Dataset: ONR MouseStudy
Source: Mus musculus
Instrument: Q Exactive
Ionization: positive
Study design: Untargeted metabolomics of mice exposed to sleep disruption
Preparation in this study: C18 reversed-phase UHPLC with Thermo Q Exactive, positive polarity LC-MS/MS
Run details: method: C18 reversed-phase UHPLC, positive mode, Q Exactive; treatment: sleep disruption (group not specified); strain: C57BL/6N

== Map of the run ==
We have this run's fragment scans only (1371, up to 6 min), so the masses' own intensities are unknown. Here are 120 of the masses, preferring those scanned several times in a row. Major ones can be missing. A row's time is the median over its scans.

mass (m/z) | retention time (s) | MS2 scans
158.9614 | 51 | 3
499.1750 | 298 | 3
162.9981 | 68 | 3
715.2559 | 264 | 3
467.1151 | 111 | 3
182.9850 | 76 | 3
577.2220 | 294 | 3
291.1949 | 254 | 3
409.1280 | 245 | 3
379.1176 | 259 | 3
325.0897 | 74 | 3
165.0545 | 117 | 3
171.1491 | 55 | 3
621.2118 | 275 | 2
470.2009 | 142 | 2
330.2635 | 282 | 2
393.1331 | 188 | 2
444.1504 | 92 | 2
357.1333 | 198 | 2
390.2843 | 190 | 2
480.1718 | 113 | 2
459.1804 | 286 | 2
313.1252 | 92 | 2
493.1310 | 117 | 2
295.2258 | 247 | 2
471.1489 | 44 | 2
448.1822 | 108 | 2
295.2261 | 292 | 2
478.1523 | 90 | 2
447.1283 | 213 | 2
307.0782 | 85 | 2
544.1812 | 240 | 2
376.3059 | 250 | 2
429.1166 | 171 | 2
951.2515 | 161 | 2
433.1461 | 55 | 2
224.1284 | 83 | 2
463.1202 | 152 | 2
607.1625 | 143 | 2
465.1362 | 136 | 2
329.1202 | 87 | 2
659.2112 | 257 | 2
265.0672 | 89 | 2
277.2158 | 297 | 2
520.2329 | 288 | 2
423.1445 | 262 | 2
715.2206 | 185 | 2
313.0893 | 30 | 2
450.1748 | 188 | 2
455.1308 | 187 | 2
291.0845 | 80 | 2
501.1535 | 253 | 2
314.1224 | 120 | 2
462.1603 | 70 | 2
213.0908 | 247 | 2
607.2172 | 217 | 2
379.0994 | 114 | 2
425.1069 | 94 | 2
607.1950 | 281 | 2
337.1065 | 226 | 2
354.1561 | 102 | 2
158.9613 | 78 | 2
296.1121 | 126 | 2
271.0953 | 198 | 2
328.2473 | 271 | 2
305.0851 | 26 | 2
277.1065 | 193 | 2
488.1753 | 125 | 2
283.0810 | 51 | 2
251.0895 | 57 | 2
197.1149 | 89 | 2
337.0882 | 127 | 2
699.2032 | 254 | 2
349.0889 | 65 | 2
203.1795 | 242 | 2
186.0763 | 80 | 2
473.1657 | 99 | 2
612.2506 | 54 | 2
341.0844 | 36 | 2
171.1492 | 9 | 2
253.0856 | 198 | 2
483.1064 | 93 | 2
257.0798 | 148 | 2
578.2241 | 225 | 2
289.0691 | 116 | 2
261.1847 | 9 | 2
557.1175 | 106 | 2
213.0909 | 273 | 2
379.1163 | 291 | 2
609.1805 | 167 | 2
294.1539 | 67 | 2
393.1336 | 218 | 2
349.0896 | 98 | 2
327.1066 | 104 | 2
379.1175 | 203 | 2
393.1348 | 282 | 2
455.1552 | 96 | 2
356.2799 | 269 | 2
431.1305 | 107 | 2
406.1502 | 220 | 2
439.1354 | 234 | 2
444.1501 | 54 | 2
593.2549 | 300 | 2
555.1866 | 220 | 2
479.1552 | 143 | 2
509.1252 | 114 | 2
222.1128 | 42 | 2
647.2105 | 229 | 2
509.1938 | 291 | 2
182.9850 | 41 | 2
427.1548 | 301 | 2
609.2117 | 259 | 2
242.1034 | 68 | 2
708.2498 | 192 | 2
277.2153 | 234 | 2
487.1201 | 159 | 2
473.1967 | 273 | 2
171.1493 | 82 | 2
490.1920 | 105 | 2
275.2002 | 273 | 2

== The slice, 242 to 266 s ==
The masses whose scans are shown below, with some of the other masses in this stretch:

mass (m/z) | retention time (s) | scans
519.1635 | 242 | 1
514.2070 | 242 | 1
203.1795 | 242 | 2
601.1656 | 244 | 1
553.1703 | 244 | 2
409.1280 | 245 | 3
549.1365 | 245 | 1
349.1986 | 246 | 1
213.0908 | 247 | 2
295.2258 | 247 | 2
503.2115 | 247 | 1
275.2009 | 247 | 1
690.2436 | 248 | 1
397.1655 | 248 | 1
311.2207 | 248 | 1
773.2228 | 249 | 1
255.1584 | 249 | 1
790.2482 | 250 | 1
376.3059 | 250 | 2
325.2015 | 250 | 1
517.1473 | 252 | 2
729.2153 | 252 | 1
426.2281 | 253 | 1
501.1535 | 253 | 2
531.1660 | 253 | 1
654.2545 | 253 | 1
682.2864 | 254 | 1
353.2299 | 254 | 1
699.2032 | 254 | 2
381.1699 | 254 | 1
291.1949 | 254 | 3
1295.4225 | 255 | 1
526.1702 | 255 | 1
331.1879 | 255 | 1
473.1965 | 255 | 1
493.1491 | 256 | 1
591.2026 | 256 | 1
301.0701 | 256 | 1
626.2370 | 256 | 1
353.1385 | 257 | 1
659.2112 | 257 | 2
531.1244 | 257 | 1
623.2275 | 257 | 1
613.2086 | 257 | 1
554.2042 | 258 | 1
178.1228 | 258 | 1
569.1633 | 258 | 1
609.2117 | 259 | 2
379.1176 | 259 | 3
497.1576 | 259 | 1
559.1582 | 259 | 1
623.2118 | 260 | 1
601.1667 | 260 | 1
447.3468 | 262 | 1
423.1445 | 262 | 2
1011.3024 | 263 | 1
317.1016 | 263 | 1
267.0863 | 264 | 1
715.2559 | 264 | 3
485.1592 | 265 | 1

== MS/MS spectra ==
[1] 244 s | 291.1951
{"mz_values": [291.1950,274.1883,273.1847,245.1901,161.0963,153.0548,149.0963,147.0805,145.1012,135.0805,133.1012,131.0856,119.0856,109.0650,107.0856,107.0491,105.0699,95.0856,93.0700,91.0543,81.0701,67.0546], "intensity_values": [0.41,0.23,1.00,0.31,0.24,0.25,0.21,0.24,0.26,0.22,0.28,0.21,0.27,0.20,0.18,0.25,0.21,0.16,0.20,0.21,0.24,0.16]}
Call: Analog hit: FA 18:2;O3 | [M+H-2H2O]+ | delta -2.0157 | -H2. Ion formula C18H27O3+. The link is tentative.

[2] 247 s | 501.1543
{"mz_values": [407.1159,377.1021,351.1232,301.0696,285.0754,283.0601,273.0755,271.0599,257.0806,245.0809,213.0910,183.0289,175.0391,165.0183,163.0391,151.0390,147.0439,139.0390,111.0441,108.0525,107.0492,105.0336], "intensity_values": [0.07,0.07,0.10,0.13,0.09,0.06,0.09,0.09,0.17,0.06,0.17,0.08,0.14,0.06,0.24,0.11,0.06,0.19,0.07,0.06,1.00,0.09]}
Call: Best ion formula, uncertain: C29H25O8+.
Structure candidates for C29H24O8 [M+H]+, most likely first:
gericudranin D, O=C1c2c(O)c(Cc3ccc(O)cc3)c(O)c(Cc3ccc(O)cc3)c2OC(c2ccc(O)cc2)C1O, p=0.19
Oc1ccc(C2Oc3cc(O)c4c(c3CC2O)OC(c2ccc(O)cc2)C4c2cc(O)cc(O)c2)cc1, p=0.04
none of these, p=0.77

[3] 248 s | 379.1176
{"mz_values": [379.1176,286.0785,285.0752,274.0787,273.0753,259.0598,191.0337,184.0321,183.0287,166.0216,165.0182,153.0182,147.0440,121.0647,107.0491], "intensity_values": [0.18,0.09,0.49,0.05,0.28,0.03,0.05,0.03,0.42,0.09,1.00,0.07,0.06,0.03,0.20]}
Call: Ion C22H19O6+, likely [M+H]+ of C22H18O6; structure open. Class: Diarylheptanoids.
Structure candidates for C22H18O6 [M+H]+, most likely first:
Phelligrin A, O=C1CC(c2ccc(O)cc2)Oc2cc(O)c(Cc3ccccc3O)c(O)c21, p=0.10
O=C1CC(c2ccc(O)cc2)Oc2c(Cc3ccccc3O)c(O)cc(O)c21 (in silico), p=0.04
none of these, p=0.86

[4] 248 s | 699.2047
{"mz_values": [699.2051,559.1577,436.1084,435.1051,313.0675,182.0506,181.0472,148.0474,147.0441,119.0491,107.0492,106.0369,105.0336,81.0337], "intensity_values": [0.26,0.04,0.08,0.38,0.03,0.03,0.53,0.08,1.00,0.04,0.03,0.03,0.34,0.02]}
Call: Ion C36H36NaO13+, likely [M+Na]+ of C36H36O13; structure open. Another ion of the same compound would help confirm this.

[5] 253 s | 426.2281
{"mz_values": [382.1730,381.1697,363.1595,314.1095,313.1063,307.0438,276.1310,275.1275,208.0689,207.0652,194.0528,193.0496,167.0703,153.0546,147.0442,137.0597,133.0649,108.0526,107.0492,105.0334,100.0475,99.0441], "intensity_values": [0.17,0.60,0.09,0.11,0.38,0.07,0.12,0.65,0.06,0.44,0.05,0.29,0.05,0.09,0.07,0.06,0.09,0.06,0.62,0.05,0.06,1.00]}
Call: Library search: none. Tentative formulas, best first: C25H32NO5+, score 0.33. Precursor loses C2H7N to 381.1697.

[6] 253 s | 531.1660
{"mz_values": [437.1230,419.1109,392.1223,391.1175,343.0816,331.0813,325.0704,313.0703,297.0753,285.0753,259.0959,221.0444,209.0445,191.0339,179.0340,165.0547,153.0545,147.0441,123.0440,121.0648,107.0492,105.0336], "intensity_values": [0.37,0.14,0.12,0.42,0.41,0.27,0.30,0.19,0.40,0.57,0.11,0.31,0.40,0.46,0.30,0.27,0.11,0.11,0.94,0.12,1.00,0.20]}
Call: Assigned product ions: 285.0753 C16H13O5+, 123.0440 C7H7O2+, 107.0492 C7H7O+. Best ion formula, uncertain: C30H27O9+. Class: Flavonoids.

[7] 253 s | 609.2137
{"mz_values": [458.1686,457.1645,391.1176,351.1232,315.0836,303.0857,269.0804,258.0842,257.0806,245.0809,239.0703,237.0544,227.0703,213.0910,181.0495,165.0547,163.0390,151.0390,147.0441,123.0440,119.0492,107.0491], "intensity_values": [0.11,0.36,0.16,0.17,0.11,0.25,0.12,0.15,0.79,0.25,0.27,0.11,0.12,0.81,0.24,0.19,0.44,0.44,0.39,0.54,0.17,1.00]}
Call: Ion C36H33O9+, likely [M+H]+ of C36H32O9; structure open.

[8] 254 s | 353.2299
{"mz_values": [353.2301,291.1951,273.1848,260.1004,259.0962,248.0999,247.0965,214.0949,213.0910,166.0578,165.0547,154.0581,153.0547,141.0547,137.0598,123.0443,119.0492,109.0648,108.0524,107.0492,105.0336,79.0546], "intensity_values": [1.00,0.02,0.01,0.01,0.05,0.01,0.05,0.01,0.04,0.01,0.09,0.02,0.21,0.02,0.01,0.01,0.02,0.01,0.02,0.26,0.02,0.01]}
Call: Ion C18H34NaO5+, likely [M+Na]+ of C18H34O5; structure open. This scan alone may not settle the call.

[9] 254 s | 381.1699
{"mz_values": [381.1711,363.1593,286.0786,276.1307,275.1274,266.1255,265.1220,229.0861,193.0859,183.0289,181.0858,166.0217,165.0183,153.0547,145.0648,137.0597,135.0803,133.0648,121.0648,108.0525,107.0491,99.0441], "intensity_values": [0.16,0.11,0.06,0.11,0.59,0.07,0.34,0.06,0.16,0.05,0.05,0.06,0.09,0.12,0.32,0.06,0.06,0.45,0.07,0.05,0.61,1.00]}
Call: Best ion formula, uncertain: C23H25O5+.

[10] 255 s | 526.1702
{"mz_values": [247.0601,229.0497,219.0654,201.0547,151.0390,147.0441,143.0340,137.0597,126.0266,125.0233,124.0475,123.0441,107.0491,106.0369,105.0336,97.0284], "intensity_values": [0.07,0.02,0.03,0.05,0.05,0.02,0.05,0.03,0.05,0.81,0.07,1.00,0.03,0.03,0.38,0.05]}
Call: Best ion formula, uncertain: C27H28NO10+.

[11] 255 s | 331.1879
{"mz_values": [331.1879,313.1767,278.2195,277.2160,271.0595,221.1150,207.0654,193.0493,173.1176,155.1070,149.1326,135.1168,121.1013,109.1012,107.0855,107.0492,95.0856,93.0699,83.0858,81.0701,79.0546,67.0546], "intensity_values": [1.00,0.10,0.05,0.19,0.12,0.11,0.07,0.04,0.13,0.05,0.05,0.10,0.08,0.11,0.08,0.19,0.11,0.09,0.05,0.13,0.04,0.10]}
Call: Ion C20H27O4+, likely [M+H]+ of C20H26O4; structure open. This scan alone may not settle the call.

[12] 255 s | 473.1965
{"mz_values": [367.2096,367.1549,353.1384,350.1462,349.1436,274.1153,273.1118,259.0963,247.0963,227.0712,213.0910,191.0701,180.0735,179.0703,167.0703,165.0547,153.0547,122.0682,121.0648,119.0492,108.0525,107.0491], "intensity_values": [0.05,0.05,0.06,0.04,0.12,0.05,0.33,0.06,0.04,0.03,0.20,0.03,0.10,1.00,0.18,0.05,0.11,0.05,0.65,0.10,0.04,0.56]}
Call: Ion C29H29O6+, likely [M+H]+ of C29H28O6; structure open. Class: Diarylheptanoids.

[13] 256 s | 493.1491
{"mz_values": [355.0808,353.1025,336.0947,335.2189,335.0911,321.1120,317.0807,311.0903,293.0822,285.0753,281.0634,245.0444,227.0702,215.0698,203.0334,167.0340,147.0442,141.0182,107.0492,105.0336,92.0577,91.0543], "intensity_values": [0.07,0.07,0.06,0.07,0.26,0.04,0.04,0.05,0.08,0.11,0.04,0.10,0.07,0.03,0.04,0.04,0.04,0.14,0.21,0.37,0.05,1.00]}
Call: Fragments: 105.0336 C7H5O+, 91.0543 C7H7+. Ion C27H25O9+, likely [M+H]+ of C27H24O9; structure open.

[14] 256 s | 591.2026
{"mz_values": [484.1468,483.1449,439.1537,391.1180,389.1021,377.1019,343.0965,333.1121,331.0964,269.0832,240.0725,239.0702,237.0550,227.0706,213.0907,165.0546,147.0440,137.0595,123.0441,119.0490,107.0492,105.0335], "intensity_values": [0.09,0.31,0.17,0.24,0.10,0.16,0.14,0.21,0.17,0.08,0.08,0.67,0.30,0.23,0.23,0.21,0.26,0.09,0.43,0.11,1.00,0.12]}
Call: Appears at about the same time as scan 7, and together they fit one molecule, C36H32O9, as [M+H]+ there and [M+H-H2O]+ here. The ion is then C36H31O8+.

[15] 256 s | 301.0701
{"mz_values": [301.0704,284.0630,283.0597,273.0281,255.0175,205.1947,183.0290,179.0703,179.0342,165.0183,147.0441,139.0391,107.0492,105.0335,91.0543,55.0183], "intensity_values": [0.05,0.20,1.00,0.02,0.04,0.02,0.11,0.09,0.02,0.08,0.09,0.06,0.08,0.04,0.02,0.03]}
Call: Composition C16H13O6+; not identified further.

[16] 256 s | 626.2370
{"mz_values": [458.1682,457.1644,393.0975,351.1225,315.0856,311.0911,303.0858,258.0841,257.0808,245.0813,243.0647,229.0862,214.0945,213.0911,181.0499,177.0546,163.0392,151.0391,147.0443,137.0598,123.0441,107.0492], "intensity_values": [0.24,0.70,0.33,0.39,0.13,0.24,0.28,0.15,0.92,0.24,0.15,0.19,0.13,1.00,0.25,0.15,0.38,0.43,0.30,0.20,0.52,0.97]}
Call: Comes out with scan 7, and together they fit one molecule, C36H32O9, as [M+H]+ there and [M+NH4]+ here. That would make the ion C36H36NO9+.

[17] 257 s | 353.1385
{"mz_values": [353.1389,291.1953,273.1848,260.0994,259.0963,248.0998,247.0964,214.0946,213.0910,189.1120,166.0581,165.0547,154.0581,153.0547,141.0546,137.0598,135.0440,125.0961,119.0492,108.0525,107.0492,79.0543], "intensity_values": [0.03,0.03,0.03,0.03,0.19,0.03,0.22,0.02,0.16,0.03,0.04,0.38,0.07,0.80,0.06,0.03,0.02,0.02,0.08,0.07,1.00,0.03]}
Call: Ion C21H21O5+, likely [M+H]+ of C21H20O5; structure open.
Structure candidates for C21H20O5 [M+H]+, most likely first:
2,4-bis[(2-hydroxyphenyl)methyl]-5-methoxybenzene-1,3-diol, COc1cc(O)c(Cc2ccccc2O)c(O)c1Cc1ccccc1O, p=0.13
none of these, p=0.87

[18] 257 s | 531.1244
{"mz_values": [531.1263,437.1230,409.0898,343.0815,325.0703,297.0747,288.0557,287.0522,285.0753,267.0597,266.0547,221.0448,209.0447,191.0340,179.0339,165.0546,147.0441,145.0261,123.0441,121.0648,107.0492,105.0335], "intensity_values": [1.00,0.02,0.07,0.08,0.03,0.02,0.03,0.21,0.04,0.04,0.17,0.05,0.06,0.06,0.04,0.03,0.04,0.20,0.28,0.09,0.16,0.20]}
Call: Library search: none. Tentative formulas, best first: C16H29N4O12P2+, score 0.18.

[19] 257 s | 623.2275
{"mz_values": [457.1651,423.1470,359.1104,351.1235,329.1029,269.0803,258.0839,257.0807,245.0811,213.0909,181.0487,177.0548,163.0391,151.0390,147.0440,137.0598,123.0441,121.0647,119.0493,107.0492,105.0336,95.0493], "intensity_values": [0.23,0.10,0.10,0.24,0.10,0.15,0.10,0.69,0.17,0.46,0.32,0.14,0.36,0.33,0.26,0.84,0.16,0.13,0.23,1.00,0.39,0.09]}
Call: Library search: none. Tentative formulas, best first: C37H35O9+, score 0.29; C23H40N2NaO16+, score 0.08.

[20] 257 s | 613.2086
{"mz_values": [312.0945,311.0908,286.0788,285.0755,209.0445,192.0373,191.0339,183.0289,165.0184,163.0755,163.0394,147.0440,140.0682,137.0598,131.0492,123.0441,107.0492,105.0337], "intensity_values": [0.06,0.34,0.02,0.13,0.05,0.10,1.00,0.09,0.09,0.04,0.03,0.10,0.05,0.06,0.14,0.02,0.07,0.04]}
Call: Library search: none. Tentative formulas, best first: C23H37N2O17+, score 0.24.

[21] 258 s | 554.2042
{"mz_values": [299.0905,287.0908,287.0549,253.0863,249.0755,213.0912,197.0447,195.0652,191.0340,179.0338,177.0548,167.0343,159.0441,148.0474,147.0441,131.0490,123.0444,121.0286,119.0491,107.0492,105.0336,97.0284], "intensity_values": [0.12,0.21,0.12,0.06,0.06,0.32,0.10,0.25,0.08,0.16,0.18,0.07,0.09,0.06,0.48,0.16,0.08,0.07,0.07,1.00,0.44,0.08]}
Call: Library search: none. Tentative formulas, best first: C22H36NO15+, score 0.12.

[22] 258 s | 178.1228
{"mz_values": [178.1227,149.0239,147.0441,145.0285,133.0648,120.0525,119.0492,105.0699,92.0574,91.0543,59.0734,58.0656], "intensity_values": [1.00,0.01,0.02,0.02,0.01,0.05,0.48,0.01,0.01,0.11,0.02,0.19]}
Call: Fragment formulas: 119.0492 C8H7O+, 58.0656 C3H8N+. Composition C11H16NO+; not identified further. Class: Benzene and substituted derivatives.
Structure candidates for C11H16NO [M]+, most likely first:
(3-formylphenyl)methyl-trimethylazanium, C[N+](C)(C)Cc1cccc(C=O)c1, p=0.34
(2-formylphenyl)methyl-trimethylazanium, C[N+](C)(C)Cc1ccccc1C=O, p=0.27
trimethyl(phenacyl)azanium, C[N+](C)(C)CC(=O)c1ccccc1, p=0.16
(4-formylphenyl)methyl-trimethylazanium, C[N+](C)(C)Cc1ccc(C=O)cc1, p=0.04
none of these, p=0.19

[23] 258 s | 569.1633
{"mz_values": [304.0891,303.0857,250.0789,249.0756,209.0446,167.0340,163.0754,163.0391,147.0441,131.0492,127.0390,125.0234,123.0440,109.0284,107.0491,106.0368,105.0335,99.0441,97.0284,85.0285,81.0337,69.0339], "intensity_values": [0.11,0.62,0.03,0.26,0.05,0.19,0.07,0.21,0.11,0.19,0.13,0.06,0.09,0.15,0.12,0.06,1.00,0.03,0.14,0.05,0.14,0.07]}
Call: Assigned ions: 303.0857 C16H15O6+, 249.0756 C13H13O5+, 105.0335 C7H5O+. Composition C29H29O12+; not identified further. Class: Flavonoids.

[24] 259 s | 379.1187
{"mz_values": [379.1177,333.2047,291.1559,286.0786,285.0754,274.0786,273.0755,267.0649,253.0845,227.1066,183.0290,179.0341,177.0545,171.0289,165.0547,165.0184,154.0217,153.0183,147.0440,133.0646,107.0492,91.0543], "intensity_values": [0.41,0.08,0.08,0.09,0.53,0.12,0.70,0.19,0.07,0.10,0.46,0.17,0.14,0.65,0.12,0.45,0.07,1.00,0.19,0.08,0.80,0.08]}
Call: Best ion formula, uncertain: C22H19O6+. This scan alone may not settle the call.

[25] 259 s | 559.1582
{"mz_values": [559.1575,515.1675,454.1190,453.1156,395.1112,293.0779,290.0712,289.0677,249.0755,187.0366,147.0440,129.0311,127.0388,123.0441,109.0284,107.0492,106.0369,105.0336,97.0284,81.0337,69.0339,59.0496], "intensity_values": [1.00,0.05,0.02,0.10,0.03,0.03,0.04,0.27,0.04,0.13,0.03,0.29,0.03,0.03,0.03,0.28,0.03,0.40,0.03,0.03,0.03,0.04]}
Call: Peaks explained: 289.0677 C13H14NaO6+, 129.0311 C7H6NaO+, 107.0492 C7H7O+, 105.0336 C7H5O+. Best ion formula, uncertain: C29H28NaO10+.

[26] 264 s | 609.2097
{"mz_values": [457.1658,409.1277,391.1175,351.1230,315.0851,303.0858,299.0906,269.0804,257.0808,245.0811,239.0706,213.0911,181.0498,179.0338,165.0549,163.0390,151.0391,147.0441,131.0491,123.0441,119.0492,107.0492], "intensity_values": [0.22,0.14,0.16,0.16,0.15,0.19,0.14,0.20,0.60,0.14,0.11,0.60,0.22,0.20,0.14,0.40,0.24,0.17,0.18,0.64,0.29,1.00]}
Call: Assigned product ions: 257.0808 C15H13O4+, 213.0911 C14H13O2+, 123.0441 C7H7O2+, 107.0492 C7H7O+. Ion C36H33O9+, likely [M+H]+ of C36H32O9; structure open.

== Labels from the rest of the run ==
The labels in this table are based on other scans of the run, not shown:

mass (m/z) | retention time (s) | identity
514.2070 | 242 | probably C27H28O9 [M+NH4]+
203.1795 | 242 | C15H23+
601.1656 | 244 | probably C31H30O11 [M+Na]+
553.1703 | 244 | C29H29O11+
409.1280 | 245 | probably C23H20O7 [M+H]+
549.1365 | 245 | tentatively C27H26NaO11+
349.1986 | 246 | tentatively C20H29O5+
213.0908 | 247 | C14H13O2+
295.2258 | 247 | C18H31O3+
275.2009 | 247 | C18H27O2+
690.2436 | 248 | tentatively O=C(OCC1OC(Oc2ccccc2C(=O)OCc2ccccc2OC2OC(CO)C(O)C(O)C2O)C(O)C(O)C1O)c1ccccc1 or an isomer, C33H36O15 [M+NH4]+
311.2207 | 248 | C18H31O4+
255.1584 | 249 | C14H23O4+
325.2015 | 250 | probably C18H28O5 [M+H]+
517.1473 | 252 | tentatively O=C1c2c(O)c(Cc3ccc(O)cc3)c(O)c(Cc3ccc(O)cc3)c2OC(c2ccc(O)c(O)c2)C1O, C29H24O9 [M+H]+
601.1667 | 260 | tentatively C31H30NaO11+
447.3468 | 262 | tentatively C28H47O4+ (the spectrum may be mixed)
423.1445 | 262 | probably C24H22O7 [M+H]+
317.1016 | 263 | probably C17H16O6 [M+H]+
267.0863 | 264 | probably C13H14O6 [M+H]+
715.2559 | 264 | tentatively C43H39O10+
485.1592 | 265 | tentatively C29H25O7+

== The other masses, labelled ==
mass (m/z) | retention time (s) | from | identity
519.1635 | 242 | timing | probably [M+Na]+ of the molecule that gives 514.2070 (C27H28O9)
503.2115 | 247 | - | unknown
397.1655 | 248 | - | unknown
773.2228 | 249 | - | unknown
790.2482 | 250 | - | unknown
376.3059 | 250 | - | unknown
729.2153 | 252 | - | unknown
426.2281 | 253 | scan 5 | unknown
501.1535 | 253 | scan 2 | tentatively C29H25O8+
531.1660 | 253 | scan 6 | tentatively C30H27O9+
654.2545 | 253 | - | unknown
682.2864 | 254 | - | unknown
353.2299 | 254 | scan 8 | probably C18H34O5 [M+Na]+
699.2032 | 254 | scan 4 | probably C36H36O13 [M+Na]+
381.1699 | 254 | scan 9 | tentatively C23H25O5+
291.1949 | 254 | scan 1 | C18H27O3+
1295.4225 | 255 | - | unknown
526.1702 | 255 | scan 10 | tentatively C27H28NO10+
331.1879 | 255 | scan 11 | probably C20H26O4 [M+H]+
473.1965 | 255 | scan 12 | probably C29H28O6 [M+H]+
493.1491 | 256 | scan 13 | probably C27H24O9 [M+H]+
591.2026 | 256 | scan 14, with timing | probably [M+H-H2O]+ of the molecule that gives 609.2117 (C36H32O9)
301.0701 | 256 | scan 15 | C16H13O6+
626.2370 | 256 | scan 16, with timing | probably [M+NH4]+ of the molecule that gives 609.2117 (C36H32O9)
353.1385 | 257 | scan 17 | probably C21H20O5 [M+H]+
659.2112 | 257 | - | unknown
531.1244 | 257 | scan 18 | unknown
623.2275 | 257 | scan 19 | unknown
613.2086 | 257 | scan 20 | unknown
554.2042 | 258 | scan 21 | unknown
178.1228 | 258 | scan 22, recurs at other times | C11H16NO+ (perhaps background, or a peak's tail)
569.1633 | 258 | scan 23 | C29H29O12+
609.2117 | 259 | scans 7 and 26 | probably C36H32O9 [M+H]+
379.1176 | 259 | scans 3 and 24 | probably C22H18O6 [M+H]+
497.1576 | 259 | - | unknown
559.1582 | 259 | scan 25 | tentatively C29H28NaO10+
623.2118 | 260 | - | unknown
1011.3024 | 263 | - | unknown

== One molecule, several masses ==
- At 242 s, 2 masses probably come from one molecule, C27H28O9: 514.2070 [M+NH4]+ and 519.1635 [M+Na]+.
- At 259 s, 3 masses probably come from one molecule, C36H32O9: 609.2117 [M+H]+, 626.2370 [M+NH4]+ and 591.2026 [M+H-H2O]+.